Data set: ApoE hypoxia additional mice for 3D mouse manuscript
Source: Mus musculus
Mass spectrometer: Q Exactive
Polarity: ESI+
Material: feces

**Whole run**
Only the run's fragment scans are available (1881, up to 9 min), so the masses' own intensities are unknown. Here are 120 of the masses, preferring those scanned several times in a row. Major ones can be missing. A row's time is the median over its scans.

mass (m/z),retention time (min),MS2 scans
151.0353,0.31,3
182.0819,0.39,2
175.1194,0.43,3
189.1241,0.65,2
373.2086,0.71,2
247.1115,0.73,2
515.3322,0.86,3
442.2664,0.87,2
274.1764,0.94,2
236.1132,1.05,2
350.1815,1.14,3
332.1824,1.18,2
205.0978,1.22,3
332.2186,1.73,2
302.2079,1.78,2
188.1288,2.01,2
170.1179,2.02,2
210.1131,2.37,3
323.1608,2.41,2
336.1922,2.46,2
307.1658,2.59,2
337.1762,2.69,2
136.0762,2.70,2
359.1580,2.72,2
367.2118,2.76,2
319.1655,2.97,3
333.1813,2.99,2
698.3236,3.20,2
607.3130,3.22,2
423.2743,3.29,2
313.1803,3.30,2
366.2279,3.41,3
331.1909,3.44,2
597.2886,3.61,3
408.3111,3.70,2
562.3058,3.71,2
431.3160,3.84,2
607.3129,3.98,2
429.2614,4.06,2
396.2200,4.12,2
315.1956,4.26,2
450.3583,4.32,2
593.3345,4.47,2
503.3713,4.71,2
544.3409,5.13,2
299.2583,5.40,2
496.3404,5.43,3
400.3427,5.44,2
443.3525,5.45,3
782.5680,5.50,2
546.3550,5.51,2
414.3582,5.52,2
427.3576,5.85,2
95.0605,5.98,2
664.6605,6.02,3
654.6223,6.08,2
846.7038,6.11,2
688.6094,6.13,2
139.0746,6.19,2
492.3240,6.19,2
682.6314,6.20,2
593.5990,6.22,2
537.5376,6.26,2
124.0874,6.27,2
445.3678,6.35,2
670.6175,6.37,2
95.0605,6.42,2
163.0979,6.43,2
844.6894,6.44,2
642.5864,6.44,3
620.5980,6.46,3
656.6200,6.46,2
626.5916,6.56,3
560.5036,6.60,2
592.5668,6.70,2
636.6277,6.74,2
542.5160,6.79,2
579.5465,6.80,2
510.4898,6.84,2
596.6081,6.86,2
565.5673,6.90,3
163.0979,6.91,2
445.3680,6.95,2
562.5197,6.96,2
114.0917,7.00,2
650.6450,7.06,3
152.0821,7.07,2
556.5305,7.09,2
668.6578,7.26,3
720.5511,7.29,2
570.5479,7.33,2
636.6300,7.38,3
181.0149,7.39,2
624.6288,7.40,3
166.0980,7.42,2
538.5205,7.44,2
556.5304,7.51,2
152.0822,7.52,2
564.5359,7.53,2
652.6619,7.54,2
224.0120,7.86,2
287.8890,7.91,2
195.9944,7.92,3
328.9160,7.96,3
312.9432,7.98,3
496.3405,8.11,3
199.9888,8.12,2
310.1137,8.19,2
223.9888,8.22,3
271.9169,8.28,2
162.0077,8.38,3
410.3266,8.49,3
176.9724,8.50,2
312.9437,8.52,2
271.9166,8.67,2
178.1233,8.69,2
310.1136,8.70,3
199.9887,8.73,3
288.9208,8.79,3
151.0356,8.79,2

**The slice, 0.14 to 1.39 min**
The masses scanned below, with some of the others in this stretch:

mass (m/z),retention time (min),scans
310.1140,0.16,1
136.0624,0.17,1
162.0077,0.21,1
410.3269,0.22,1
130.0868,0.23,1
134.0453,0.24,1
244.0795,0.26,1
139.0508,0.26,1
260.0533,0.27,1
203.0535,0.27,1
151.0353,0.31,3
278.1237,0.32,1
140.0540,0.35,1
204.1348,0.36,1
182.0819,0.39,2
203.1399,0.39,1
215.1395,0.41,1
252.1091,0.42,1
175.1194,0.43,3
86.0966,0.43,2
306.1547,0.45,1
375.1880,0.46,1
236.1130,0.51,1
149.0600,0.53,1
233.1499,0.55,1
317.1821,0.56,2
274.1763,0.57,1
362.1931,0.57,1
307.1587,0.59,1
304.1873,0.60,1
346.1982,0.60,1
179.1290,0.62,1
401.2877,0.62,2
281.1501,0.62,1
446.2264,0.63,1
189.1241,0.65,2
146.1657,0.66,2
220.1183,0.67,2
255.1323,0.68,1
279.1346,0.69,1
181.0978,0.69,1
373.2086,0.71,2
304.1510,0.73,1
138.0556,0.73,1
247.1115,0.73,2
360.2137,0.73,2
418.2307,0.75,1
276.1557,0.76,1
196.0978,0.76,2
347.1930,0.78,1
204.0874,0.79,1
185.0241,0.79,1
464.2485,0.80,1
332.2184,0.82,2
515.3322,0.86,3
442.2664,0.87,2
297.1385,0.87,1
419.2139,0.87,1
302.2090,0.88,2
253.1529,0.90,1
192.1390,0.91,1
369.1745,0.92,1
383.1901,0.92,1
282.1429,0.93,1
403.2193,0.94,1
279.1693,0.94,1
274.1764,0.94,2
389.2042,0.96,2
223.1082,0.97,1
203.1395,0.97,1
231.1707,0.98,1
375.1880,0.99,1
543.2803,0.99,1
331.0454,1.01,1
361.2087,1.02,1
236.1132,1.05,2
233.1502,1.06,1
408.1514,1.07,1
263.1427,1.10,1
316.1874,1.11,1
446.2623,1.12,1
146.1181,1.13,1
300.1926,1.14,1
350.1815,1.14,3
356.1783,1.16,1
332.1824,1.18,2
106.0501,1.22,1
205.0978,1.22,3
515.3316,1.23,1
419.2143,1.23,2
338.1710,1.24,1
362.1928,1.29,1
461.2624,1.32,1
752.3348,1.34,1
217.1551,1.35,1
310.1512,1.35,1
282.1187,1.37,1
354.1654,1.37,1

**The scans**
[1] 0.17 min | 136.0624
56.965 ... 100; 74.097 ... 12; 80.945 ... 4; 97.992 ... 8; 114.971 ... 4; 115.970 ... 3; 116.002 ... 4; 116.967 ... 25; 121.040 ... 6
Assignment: Best ion formula, uncertain: C5H6N5+. A better scan would help confirm this. Much of the strong signal is not assigned to this ion.

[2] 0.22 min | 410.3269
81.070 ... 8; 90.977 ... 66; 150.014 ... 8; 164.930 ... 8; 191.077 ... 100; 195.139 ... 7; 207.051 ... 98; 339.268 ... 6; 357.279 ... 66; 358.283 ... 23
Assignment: Ion formula C24H44NO4+; adduct and structure open. Much of the strong signal is not assigned to this ion.

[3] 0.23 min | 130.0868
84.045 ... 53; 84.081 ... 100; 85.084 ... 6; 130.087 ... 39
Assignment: Tentatively Pipecolic acid, O=C(O)C1CCCCN1 (C6H11NO2, [M+H]+). Confidence 0.70.
Possible structures for C6H11NO2 [M+H]+ (probability):
Pipecolic acid, O=C(O)C1CCCCN1, p=0.70
other, p=0.30
Annotated peaks:
84.045 C4H6NO+ loss of C2H6O
84.081 C5H10N+ loss of CH2O2
130.087 C6H12NO2+ (precursor)

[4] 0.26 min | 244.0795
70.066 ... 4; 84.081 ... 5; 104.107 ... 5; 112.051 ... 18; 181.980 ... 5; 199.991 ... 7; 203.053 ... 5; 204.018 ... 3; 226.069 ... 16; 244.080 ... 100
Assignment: C8H15NNaO6+; most likely C8H15NO6 as [M+Na]+. No structure assigned. Confidence 0.95.
Possible structures for C8H15NO6 [M+Na]+ (probability):
CN(C=O)C1C(O)OC(CO)C(O)C1O, p=0.26
N-Acetyl-D-Mannosamine, CC(=O)NC(C=O)C(O)C(O)C(O)CO, p=0.11
N-acetylglucosamine, CC(=O)NC1C(O)OC(CO)C(O)C1O, p=0.10
other, p=0.53
Annotated peaks:
70.066 C4H8N+
84.081 C5H10N+
104.107 C5H14NO+
203.053 C6H12NaO6+ loss of C2H3N
226.069 C8H13NNaO5+ loss of H2O
244.080 C8H15NNaO6+ (precursor)

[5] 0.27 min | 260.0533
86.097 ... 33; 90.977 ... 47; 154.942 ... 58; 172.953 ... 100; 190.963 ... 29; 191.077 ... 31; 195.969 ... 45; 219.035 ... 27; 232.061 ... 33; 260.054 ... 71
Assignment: Appears at about the same time as scan 4, and the two masses fit one molecule, C8H15NO6, as [M+Na]+ there and [M+K]+ here. Without that clue: Best ion formula, uncertain: C6H15NO8P+. The call may need more than this one scan. Much of the strong signal is not assigned to this ion.

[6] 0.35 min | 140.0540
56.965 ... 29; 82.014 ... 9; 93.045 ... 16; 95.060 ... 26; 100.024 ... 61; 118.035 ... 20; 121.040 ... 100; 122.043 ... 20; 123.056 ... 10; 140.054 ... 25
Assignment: Likely Urocanic acid, O=C(O)C=Cc1cnc[nH]1 (C6H6N2O2, [M+H]+). What was isolated is the M+1 isotope of that ion. Confidence 0.76.

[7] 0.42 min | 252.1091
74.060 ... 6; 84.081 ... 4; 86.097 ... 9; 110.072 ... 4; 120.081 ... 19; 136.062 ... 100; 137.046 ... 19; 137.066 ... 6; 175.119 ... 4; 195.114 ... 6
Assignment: Tentatively Deoxyadenosine, Nc1ncnc2c1ncn2C1CC(O)C(CO)O1 (C10H13N5O3, [M+H]+). Confidence 0.67.
Possible structures for C10H13N5O3 [M+H]+ (probability):
Deoxyadenosine, Nc1ncnc2c1ncn2C1CC(O)C(CO)O1, p=0.67
other, p=0.33
Annotated peaks:
74.060 C3H8NO+
84.081 C5H10N+
110.072 C5H8N3+
120.081 C8H10N+
136.062 C5H6N5+
137.046 C5H5N4O+

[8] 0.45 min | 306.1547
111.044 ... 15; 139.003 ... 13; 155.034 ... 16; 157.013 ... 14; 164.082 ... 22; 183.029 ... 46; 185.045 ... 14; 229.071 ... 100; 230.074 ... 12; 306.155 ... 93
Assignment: Best ion formula, uncertain: C13H24NO7+. Confidence 0.71.
Annotated peaks:
111.044 C6H7O2+
155.034 C7H7O4+
157.013 C6H5O5+
229.071 C10H13O6+
306.155 C13H24NO7+ (precursor)

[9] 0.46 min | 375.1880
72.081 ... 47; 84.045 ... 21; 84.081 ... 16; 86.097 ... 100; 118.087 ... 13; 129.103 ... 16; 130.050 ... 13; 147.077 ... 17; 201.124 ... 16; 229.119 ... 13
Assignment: [M+H]+ of C15H26N4O7; a weak lead is Leu-Asp-Gln, CC(C)CC(N)C(=O)NC(CC(=O)O)C(=O)NC(CCC(N)=O)C(=O)O or something close to it. Confidence 0.52.
Possible structures for C15H26N4O7 [M+H]+ (probability):
Leu-Asp-Gln, CC(C)CC(N)C(=O)NC(CC(=O)O)C(=O)NC(CCC(N)=O)C(=O)O, p=0.16
other, p=0.84
Annotated peaks:
72.081 C4H10N+
84.045 C4H6NO+
84.081 C5H10N+
86.097 C5H12N+
118.087 C5H12NO2+
129.103 C6H13N2O+
130.050 C5H8NO3+
147.077 C5H11N2O3+
201.124 C9H17N2O3+
229.119 C10H17N2O4+

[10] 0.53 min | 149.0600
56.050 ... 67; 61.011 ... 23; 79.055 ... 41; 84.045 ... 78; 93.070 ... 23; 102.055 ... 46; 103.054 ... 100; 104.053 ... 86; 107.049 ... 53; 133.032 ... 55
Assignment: C9H9O2+; most likely C9H8O2 as [M+H]+. No structure assigned. Much of the strong signal is not assigned to this ion.

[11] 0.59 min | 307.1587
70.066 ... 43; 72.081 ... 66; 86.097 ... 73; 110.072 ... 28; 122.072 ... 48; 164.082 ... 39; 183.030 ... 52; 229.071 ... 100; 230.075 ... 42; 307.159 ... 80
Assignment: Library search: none. No confident formula. Fragments with one fitting formula: 122.072 C6H8N3+, 110.072 C5H8N3+, 86.097 C5H12N+, 72.081 C4H10N+, 70.066 C4H8N+. Possible markers: 110.072 (histidine immonium), 86.097 (leucine or isoleucine immonium), 70.066 (proline immonium).

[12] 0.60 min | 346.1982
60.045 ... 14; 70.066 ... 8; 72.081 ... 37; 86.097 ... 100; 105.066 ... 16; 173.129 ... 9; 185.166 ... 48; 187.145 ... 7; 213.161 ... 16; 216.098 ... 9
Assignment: C15H28N3O6+; most likely C15H27N3O6 as [M+H]+. No structure assigned. Confidence 0.98. Class: Polypeptides.
Possible structures for C15H27N3O6 [M+H]+ (probability):
Val-Leu-Asp, CC(C)CC(NC(=O)C(N)C(C)C)C(=O)NC(CC(=O)O)C(=O)O, p=0.11
Val-Ile-Asp, CCC(C)C(NC(=O)C(N)C(C)C)C(=O)NC(CC(=O)O)C(=O)O, p=0.05
Leu-Val-Asp, CC(C)CC(N)C(=O)NC(C(=O)NC(CC(=O)O)C(=O)O)C(C)C, p=0.03
other, p=0.81
Annotated peaks:
60.045 C2H6NO+
70.066 C4H8N+
72.081 C4H10N+
86.097 C5H12N+
105.066 C3H9N2O2+
173.129 C8H17N2O2+
185.166 C10H21N2O+
187.145 C9H19N2O2+
213.161 C11H21N2O2+
216.098 C8H14N3O4+

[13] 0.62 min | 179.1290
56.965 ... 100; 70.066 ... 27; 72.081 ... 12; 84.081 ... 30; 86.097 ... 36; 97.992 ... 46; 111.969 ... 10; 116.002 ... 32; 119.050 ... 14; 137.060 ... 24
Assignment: Best ion formula, uncertain: C9H15N4+. Another ion of the same compound would help confirm this. Much of the strong signal is not assigned to this ion.

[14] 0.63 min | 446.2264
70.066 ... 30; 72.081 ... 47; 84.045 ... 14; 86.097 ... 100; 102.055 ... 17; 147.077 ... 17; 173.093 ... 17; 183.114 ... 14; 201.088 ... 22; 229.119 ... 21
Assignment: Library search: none. No confident formula. Fragments with one fitting formula: 173.093 C7H13N2O3+, 147.077 C5H11N2O3+, 102.055 C4H8NO2+, 86.097 C5H12N+, 84.045 C4H6NO+, 72.081 C4H10N+, 70.066 C4H8N+. Possible markers: 86.097 (leucine or isoleucine immonium), 70.066 (proline immonium).

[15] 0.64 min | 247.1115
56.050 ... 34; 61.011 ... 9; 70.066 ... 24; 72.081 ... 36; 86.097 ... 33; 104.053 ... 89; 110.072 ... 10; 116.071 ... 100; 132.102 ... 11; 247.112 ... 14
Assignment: Likely Methionylproline, CSCCC(N)C(=O)N1CCCC1C(=O)O or a close isomer (C10H18N2O3S, [M+H]+). Confidence 0.71. Class: Carboxylic acids and derivatives.
Annotated peaks:
56.050 C3H6N+
61.011 C2H5S+
70.066 C4H8N+
72.081 C4H10N+
86.097 C5H12N+
104.053 C4H10NS+
116.071 C5H10NO2+
132.102 C6H14NO2+
247.112 C10H19N2O3S+ (precursor)

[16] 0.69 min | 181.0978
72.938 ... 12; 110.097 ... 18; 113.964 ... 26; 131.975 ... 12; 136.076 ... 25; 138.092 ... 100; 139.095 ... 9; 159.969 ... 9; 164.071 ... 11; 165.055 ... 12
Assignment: Ion formula C9H13N2O2+; adduct and structure open. Confidence 0.92.
Annotated peaks:
110.097 C7H12N+ loss of C2HNO2
136.076 C8H10NO+ loss of CH3NO
138.092 C8H12NO+ loss of HNCO
164.071 C9H10NO2+ loss of NH3

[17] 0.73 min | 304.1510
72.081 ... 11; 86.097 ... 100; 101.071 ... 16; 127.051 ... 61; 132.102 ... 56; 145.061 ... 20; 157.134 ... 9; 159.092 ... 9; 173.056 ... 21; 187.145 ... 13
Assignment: C12H22N3O6+; most likely C12H21N3O6 as [M+H]+. No structure assigned. Confidence 0.98.
Possible structures for C12H21N3O6 [M+H]+ (probability):
Gly-Asp-Ile, CCC(C)C(NC(=O)C(CC(=O)O)NC(=O)CN)C(=O)O, p=0.09
Gly-Asp-Leu, CC(C)CC(NC(=O)C(CC(=O)O)NC(=O)CN)C(=O)O, p=0.06
Asp-Gly-Leu, CC(C)CC(NC(=O)CNC(=O)C(N)CC(=O)O)C(=O)O, p=0.03
other, p=0.82
Annotated peaks:
72.081 C4H10N+
86.097 C5H12N+
101.071 C4H9N2O+
127.051 C5H7N2O2+
132.102 C6H14NO2+
145.061 C5H9N2O3+
157.134 C8H17N2O+
159.092 C10H11N2+
173.056 C6H9N2O4+
187.145 C9H19N2O2+

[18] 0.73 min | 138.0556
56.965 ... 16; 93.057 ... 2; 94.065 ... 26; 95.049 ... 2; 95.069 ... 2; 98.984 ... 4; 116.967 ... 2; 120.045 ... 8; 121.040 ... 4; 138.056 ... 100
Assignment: Ion formula C7H8NO2+; adduct and structure open. Confidence 0.96.
Annotated peaks:
94.065 C6H8N+ loss of CO2
95.049 C6H7O+ loss of HNCO
120.045 C7H6NO+ loss of H2O
138.056 C7H8NO2+ (precursor)

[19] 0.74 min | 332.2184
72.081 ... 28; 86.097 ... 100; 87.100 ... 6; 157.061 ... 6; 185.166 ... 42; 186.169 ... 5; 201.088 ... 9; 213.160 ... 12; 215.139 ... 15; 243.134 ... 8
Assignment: C15H30N3O5+; most likely C15H29N3O5 as [M+H]+. No structure assigned. Confidence 0.99.
Annotated peaks:
72.081 C4H10N+
86.097 C5H12N+
157.061 C6H9N2O3+
185.166 C10H21N2O+
201.088 C8H13N2O4+
213.160 C11H21N2O2+
215.139 C10H19N2O3+
243.134 C11H19N2O4+ loss of C4H11NO

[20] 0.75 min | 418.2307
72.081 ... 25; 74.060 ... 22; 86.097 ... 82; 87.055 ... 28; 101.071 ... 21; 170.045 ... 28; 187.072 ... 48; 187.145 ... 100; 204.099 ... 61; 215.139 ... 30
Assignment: C17H32N5O7+; most likely C17H31N5O7 as [M+H]+. No structure assigned. Confidence 1.00.
Possible structures for C17H31N5O7 [M+H]+ (probability):
CC(C)CC(NC(=O)C(N)C(C)O)C(=O)NC(CC(N)=O)C(=O)NC(C)C(=O)O (in silico), p=0.10
CCC(C)C(NC(=O)C(N)C(C)O)C(=O)NC(CC(N)=O)C(=O)NC(C)C(=O)O (in silico), p=0.04
other, p=0.86
Annotated peaks:
72.081 C4H10N+
74.060 C3H8NO+
86.097 C5H12N+
87.055 C3H7N2O+
101.071 C4H9N2O+
170.045 C7H8NO4+
187.072 C7H11N2O4+
187.145 C9H19N2O2+
204.099 C7H14N3O4+
215.139 C10H19N2O3+

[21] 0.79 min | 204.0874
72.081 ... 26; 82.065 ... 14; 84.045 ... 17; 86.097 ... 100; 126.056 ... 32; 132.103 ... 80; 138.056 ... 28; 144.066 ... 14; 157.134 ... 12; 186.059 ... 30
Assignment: [M+H-H2O]+ of C8H15NO6; a weak lead is N-acetylglucosamine, CC(=O)NC1C(O)OC(CO)C(O)C1O or something close to it. Confidence 0.59.
Possible structures for C8H15NO6 [M+H-H2O]+ (probability):
N-acetylglucosamine, CC(=O)NC1C(O)OC(CO)C(O)C1O, p=0.28
N-Acetyl-D-Mannosamine, CC(=O)NC(C=O)C(O)C(O)C(O)CO, p=0.06
CC(=O)NC1C(O)C(O)OC(CO)C1O, p=0.04
other, p=0.62
Annotated peaks:
72.081 C4H10N+
82.065 C5H8N+
84.045 C4H6NO+
86.097 C5H12N+
126.056 C6H8NO2+ loss of C2H6O3
132.103 C6H14NO2+ loss of C2O3
138.056 C7H8NO2+
144.066 C6H10NO3+ loss of C2H4O2

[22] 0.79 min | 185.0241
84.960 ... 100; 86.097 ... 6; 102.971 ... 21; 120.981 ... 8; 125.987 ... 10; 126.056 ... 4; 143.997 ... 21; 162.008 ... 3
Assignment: Reads as calcium adduct ion (CaC5H9N2O3+). Confidence 0.68.

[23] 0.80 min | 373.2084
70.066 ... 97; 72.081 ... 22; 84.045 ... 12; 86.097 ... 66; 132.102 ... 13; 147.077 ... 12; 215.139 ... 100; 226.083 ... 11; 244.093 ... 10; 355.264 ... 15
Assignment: C16H29N4O6+; most likely C16H28N4O6 as [M+H]+. No structure assigned. Confidence 0.89.
Annotated peaks:
70.066 C4H8N+
72.081 C4H10N+
84.045 C4H6NO+
86.097 C5H12N+
132.102 C6H14NO2+
147.077 C5H11N2O3+
215.139 C10H19N2O3+
226.083 C9H12N3O4+
244.093 C9H14N3O5+

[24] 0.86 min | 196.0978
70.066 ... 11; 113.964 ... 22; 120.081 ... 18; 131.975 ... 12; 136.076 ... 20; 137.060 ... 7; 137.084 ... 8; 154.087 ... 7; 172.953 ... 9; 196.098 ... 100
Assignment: Ion formula C10H14NO3+; adduct and structure open. Confidence 0.92.
Annotated peaks:
70.066 C4H8N+
120.081 C8H10N+ loss of C2H4O3
136.076 C8H10NO+ loss of C2H4O2
137.060 C8H9O2+ loss of C2H5NO
137.084 C8H11NO+•
154.087 C8H12NO2+ loss of C2H2O
196.098 C10H14NO3+ (precursor)

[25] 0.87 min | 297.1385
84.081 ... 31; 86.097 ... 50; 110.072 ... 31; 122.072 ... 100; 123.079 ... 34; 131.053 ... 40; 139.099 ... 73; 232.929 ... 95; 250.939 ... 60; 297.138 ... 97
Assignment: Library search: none. No confident formula. Fragments with one fitting formula: 139.099 C6H11N4+, 122.072 C6H8N3+, 110.072 C5H8N3+, 86.097 C5H12N+, 84.081 C5H10N+. Possible markers: 110.072 (histidine immonium), 86.097 (leucine or isoleucine immonium), 84.081 (lysine or pipecolate immonium).

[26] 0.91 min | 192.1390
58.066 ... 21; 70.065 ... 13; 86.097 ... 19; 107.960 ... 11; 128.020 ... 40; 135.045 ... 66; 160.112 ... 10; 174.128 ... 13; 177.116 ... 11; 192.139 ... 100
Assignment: Best ion formula, uncertain: C12H18NO+. The call may need more than this one scan.

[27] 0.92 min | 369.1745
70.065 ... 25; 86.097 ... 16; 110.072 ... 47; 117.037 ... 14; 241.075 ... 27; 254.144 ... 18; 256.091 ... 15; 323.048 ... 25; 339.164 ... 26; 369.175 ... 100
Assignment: C14H26N4NaO6+; most likely C14H26N4O6 as [M+Na]+. No structure assigned. Another ion of the same compound would help confirm this. Confidence 0.74.
Annotated peaks:
70.065 C4H8N+
86.097 C5H12N+
110.072 C5H8N3+
256.091 C8H15N3NaO5+
339.164 C13H24N4NaO5+ loss of CH2O
369.175 C14H26N4NaO6+ (precursor)

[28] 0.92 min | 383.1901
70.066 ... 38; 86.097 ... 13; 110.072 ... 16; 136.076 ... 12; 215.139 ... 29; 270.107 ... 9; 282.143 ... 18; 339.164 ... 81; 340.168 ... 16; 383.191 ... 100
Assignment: C15H28N4NaO6+; most likely C15H28N4O6 as [M+Na]+. No structure assigned. Confidence 0.89.
Annotated peaks:
70.066 C4H8N+
86.097 C5H12N+
110.072 C5H8N3+
136.076 C8H10NO+
215.139 C10H19N2O3+
270.107 C9H17N3NaO5+
282.143 C11H21N3NaO4+
339.164 C13H24N4NaO5+ loss of C2H4O
383.191 C15H28N4NaO6+ (precursor)

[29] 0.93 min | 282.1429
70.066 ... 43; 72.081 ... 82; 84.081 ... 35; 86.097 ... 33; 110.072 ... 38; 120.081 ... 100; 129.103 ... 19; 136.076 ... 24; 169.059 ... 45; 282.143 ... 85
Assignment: C11H21N3NaO4+; most likely C11H21N3O4 as [M+Na]+. No structure assigned. Confidence 0.76.
Annotated peaks:
70.066 C4H8N+
72.081 C4H10N+
84.081 C5H10N+
86.097 C5H12N+
110.072 C5H8N3+
120.081 C8H10N+
129.103 C6H13N2O+
136.076 C8H10NO+
169.059 C5H10N2NaO3+
282.143 C11H21N3NaO4+ (precursor)

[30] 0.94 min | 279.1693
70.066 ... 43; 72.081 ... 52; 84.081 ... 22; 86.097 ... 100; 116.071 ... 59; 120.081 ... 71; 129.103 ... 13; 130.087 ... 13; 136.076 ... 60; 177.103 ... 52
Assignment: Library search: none. No confident formula. Fragments with one fitting formula: 136.076 C8H10NO+, 130.087 C6H12NO2+, 129.103 C6H13N2O+, 120.081 C8H10N+, 116.071 C5H10NO2+, 86.097 C5H12N+, 84.081 C5H10N+, 72.081 C4H10N+, 70.066 C4H8N+. Possible markers: 136.076 (tyrosine immonium), 120.081 (phenylalanine immonium), 86.097 (leucine or isoleucine immonium).

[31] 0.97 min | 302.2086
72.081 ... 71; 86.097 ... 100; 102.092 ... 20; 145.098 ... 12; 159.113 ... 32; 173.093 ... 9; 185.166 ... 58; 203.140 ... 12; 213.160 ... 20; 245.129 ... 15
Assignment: [M+H]+ of C14H27N3O4; a weak lead is Val-Ala-Ile, CCC(C)C(NC(=O)C(C)NC(=O)C(N)C(C)C)C(=O)O or something close to it. Confidence 0.51. Class: Polypeptides.
Annotated peaks:
72.081 C4H10N+
86.097 C5H12N+
102.092 C5H12NO+
145.098 C6H13N2O2+
159.113 C7H15N2O2+
173.093 C7H13N2O3+
185.166 C10H21N2O+
203.140 C9H19N2O3+ loss of C5H9NO
213.160 C11H21N2O2+ loss of C3H7NO2

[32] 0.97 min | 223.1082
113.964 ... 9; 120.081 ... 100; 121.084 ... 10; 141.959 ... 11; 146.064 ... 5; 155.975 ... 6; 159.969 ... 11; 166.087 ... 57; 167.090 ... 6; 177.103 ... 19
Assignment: Likely Glycyl-phenylalanine, NCC(=O)NC(Cc1ccccc1)C(=O)O or a close isomer (C11H14N2O3, [M+H]+). Confidence 0.89. Class: Carboxylic acids and derivatives.
Annotated peaks:
120.081 C8H10N+
166.087 C9H12NO2+ loss of C2H3NO
177.103 C10H13N2O+ loss of CH2O2

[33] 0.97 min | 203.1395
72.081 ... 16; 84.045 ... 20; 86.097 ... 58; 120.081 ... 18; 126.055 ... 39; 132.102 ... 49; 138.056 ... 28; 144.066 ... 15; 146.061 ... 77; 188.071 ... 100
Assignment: C9H19N2O3+; most likely C9H18N2O3 as [M+H]+. No structure assigned. Much of the strong signal is not assigned to this ion.

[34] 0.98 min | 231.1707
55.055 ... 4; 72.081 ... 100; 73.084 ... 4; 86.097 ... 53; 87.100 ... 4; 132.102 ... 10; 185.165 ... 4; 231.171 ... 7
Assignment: C11H23N2O3+; most likely C11H22N2O3 as [M+H]+. No structure assigned. Confidence 0.97.
Possible structures for C11H22N2O3 [M+H]+ (probability):
Valylleucine, CC(C)CC(NC(=O)C(N)C(C)C)C(=O)O, p=0.13
ValylIsoleucine, CCC(C)C(NC(=O)C(N)C(C)C)C(=O)O, p=0.09
other, p=0.78
Annotated peaks:
55.055 C4H7+
72.081 C4H10N+
86.097 C5H12N+
132.102 C6H14NO2+ loss of C5H9NO
231.171 C11H23N2O3+ (precursor)

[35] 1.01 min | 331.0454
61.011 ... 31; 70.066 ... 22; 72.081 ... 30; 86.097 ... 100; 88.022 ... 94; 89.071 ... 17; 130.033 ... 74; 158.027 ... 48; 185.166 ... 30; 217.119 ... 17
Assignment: Tentatively CSCSCC(NC(C)=O)C(=O)NCCS(=O)(=O)O (C9H18N2O5S3, [M+H]+). Confidence 0.50.
Possible structures for C9H18N2O5S3 [M+H]+ (probability):
CSCSCC(NC(C)=O)C(=O)NCCS(=O)(=O)O, p=0.50
other, p=0.50
Annotated peaks:
61.011 C2H5S+
70.066 C4H8N+
72.081 C4H10N+
86.097 C5H12N+
88.022 C3H6NS+
89.071 C3H9N2O+
130.033 C5H8NOS+
158.027 C6H8NO2S+

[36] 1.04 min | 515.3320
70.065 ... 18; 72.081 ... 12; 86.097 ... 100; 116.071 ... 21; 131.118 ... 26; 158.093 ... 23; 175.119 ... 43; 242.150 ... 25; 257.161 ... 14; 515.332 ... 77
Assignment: C22H43N8O6+; most likely C22H42N8O6 as [M+H]+. No structure assigned. Confidence 0.70.
Annotated peaks:
70.065 C4H8N+
72.081 C4H10N+
86.097 C5H12N+
116.071 C5H10NO2+
131.118 C6H15N2O+
158.093 C6H12N3O2+
175.119 C6H15N4O2+
242.150 C11H20N3O3+
257.161 C11H21N4O3+
515.332 C22H43N8O6+ (precursor)

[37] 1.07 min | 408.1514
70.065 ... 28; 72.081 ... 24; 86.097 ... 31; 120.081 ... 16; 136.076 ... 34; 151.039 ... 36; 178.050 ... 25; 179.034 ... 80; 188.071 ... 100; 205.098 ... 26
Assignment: C16H26NO11+; most likely C16H25NO11 as [M+H]+. No structure assigned. Confidence 0.90.
Possible structures for C16H25NO11 [M+H]+ (probability):
COC1(C(=O)O)CC(O)C(NC(C)=O)C(C(OC(C)=O)C(O)COC(C)=O)O1 (in silico), p=0.06
COC1(C(=O)O)CC(OC(C)=O)C(NC(C)=O)C(C(O)C(O)COC(C)=O)O1, p=0.03
COC(COC(C)=O)C(OC(C)=O)C1OC(O)(C(=O)O)CC(O)C1NC(C)=O (in silico), p=0.03
other, p=0.88
Annotated peaks:
70.065 C4H8N+
72.081 C4H10N+
86.097 C5H12N+
120.081 C8H10N+
136.076 C8H10NO+
151.039 C8H7O3+
178.050 C9H8NO3+
179.034 C9H7O4+
188.071 C11H10NO2+

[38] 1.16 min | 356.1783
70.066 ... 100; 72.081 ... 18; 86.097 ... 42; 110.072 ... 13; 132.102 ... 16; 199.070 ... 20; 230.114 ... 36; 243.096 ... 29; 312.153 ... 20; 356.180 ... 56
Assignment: C14H27N3NaO6+; most likely C14H27N3O6 as [M+Na]+. No structure assigned. Confidence 0.87.
Annotated peaks:
70.066 C4H8N+
72.081 C4H10N+
86.097 C5H12N+
110.072 C5H8N3+
132.102 C6H14NO2+
199.070 C6H12N2NaO4+
230.114 C9H16N3O4+
243.096 C8H16N2NaO5+
312.153 C12H23N3NaO5+ loss of C2H4O
356.180 C14H27N3NaO6+ (precursor)

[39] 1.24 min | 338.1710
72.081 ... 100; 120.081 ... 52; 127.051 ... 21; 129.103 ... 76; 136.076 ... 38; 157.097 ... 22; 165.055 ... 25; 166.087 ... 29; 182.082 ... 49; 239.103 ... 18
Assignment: [M+H]+ of C16H23N3O5; a weak lead is Val-Gly-Tyr, CC(C)C(N)C(=O)NCC(=O)NC(Cc1ccc(O)cc1)C(=O)O or something close to it. Confidence 0.52.
Possible structures for C16H23N3O5 [M+H]+ (probability):
Val-Gly-Tyr, CC(C)C(N)C(=O)NCC(=O)NC(Cc1ccc(O)cc1)C(=O)O, p=0.34
Gly-Val-Tyr, CC(C)C(NC(=O)CN)C(=O)NC(Cc1ccc(O)cc1)C(=O)O, p=0.08
other, p=0.58
Annotated peaks:
72.081 C4H10N+
120.081 C8H10N+
127.051 C5H7N2O2+
129.103 C6H13N2O+
136.076 C8H10NO+
157.097 C7H13N2O2+
165.055 C9H9O3+
166.087 C9H12NO2+
182.082 C9H12NO3+
239.103 C11H15N2O4+ loss of C5H9NO

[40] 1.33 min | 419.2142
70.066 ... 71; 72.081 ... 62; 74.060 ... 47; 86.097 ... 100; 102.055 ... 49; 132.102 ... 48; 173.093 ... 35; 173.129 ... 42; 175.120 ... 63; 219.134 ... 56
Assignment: C17H31N4O8+; most likely C17H30N4O8 as [M+H]+. No structure assigned. Confidence 0.86.
Annotated peaks:
70.066 C4H8N+
72.081 C4H10N+
74.060 C3H8NO+
86.097 C5H12N+
102.055 C4H8NO2+
132.102 C6H14NO2+
173.093 C7H13N2O3+
173.129 C8H17N2O2+
175.120 C6H15N4O2+
219.134 C9H19N2O4+

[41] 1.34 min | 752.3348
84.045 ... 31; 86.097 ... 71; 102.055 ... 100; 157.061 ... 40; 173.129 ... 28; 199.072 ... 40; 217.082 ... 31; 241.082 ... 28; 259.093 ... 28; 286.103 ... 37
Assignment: Best ion formula, uncertain: C29H50N7O16+. Confidence 0.62.
Annotated peaks:
84.045 C4H6NO+
86.097 C5H12N+
102.055 C4H8NO2+
157.061 C6H9N2O3+
173.129 C8H17N2O2+
199.072 C8H11N2O4+
217.082 C8H13N2O5+
241.082 C10H13N2O5+
259.093 C10H15N2O6+
286.103 C11H16N3O6+

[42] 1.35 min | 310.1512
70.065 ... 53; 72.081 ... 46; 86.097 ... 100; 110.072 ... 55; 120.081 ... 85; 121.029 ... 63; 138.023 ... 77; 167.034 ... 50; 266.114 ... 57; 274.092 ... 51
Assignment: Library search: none. No confident formula. Fragments with one fitting formula: 120.081 C8H10N+, 110.072 C5H8N3+, 86.097 C5H12N+, 72.081 C4H10N+, 70.065 C4H8N+. Possible markers: 120.081 (phenylalanine immonium), 110.072 (histidine immonium), 86.097 (leucine or isoleucine immonium).

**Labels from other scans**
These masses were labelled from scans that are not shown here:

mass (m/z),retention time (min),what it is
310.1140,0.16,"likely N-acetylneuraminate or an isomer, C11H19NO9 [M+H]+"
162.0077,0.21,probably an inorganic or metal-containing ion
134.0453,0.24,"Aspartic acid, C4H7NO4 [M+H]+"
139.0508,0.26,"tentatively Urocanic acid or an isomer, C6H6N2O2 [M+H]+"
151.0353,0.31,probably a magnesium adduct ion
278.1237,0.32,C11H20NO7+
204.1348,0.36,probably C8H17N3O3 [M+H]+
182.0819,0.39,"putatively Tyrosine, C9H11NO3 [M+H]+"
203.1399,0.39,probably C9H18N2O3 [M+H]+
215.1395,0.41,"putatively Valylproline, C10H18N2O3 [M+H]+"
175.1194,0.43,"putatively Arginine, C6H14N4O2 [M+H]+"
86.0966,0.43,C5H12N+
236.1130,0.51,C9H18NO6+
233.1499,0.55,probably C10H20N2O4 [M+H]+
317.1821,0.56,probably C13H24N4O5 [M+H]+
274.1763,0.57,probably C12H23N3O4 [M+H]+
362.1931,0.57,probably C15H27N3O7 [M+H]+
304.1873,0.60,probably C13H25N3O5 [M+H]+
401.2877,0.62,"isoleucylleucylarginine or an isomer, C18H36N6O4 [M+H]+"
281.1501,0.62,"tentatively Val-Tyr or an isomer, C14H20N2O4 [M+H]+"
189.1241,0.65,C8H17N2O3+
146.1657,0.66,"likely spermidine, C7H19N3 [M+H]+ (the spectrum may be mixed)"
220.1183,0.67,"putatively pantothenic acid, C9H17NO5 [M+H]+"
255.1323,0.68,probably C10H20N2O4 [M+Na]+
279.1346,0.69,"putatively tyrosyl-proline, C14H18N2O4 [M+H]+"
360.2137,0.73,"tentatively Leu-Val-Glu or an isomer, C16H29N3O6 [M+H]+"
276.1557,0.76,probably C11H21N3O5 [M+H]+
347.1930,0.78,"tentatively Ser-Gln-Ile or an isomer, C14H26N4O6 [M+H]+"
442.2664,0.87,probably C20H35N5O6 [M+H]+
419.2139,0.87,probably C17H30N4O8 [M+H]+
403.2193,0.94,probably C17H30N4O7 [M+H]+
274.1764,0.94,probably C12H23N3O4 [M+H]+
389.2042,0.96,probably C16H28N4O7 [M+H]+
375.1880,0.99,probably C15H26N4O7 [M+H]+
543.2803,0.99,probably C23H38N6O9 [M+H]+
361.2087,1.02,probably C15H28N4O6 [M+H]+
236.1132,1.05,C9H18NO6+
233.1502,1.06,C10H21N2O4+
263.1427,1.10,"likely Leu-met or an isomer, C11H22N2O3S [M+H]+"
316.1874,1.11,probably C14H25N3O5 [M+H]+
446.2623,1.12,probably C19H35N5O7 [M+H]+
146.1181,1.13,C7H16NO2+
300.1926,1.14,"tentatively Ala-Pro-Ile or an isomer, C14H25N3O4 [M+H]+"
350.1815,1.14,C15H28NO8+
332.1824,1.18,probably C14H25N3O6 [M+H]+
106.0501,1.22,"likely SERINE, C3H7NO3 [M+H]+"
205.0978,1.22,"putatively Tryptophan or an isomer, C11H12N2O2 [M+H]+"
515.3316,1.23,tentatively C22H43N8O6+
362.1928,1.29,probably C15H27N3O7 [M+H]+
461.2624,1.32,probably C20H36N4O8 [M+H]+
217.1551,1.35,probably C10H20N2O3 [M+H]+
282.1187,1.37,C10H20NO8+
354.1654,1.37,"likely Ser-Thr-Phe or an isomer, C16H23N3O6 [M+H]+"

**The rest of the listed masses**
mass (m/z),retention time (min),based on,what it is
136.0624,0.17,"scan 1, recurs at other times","tentatively C5H6N5+ (the spectrum may be mixed) (perhaps background, or a peak's tail)"
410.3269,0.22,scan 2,probably C24H44NO4+ (the spectrum may be mixed)
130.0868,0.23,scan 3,"tentatively Pipecolic acid, C6H11NO2 [M+H]+"
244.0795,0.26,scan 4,probably C8H15NO6 [M+Na]+
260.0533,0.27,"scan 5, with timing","tentatively C6H15NO8P+ (the spectrum may be mixed), though it may just be [M+K]+ of the molecule that gives 244.0795 (C8H15NO6)"
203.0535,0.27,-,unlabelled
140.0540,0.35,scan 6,perhaps an isotope peak of C6H7N2O2+
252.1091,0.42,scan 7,"tentatively Deoxyadenosine, C10H13N5O3 [M+H]+"
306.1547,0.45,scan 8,tentatively C13H24NO7+
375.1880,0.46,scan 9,"tentatively Leu-Asp-Gln or an isomer, C15H26N4O7 [M+H]+"
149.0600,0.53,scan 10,probably C9H8O2 [M+H]+ (the spectrum may be mixed)
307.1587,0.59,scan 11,unlabelled
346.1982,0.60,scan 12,probably C15H27N3O6 [M+H]+
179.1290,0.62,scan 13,tentatively C9H15N4+ (the spectrum may be mixed)
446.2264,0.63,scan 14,unlabelled
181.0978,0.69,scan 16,C9H13N2O2+
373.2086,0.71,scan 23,probably C16H28N4O6 [M+H]+
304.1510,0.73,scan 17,probably C12H21N3O6 [M+H]+
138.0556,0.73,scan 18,C7H8NO2+
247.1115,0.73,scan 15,"likely Methionylproline or an isomer, C10H18N2O3S [M+H]+"
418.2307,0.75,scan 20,probably C17H31N5O7 [M+H]+
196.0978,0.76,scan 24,C10H14NO3+
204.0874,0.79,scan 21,"tentatively N-acetylglucosamine or an isomer, C8H15NO6 [M+H-H2O]+"
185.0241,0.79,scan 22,probably a calcium adduct ion
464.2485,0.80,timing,probably [M+Na]+ of the molecule that gives 442.2664 (C20H35N5O6)
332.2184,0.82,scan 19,probably C15H29N3O5 [M+H]+
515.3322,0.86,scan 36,probably C22H42N8O6 [M+H]+
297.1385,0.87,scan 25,unlabelled
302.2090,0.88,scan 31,"tentatively Val-Ala-Ile or an isomer, C14H27N3O4 [M+H]+"
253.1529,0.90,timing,probably [M+Na]+ of the molecule that gives 231.1707 (C11H22N2O3)
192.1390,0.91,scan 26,tentatively C12H18NO+
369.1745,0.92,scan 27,probably C14H26N4O6 [M+Na]+
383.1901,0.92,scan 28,probably C15H28N4O6 [M+Na]+
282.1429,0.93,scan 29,probably C11H21N3O4 [M+Na]+
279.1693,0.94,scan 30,unlabelled
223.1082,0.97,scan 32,"likely Glycyl-phenylalanine or an isomer, C11H14N2O3 [M+H]+"
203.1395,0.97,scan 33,probably C9H18N2O3 [M+H]+ (the spectrum may be mixed)
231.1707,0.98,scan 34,probably C11H22N2O3 [M+H]+
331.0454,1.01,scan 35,"tentatively CSCSCC(NC(C)=O)C(=O)NCCS(=O)(=O)O, C9H18N2O5S3 [M+H]+"
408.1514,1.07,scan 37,probably C16H25NO11 [M+H]+
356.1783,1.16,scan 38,probably C14H27N3O6 [M+Na]+
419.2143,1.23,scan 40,probably C17H30N4O8 [M+H]+
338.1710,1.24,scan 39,"tentatively Val-Gly-Tyr or an isomer, C16H23N3O5 [M+H]+"
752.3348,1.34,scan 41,tentatively C29H50N7O16+
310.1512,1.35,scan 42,unlabelled

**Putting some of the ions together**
- At 0.87 min, 2 masses probably come from one molecule, C20H35N5O6: 442.2664 [M+H]+ and 464.2485 [M+Na]+.
- At 0.98 min, 2 masses probably come from one molecule, C11H22N2O3: 231.1707 [M+H]+ and 253.1529 [M+Na]+.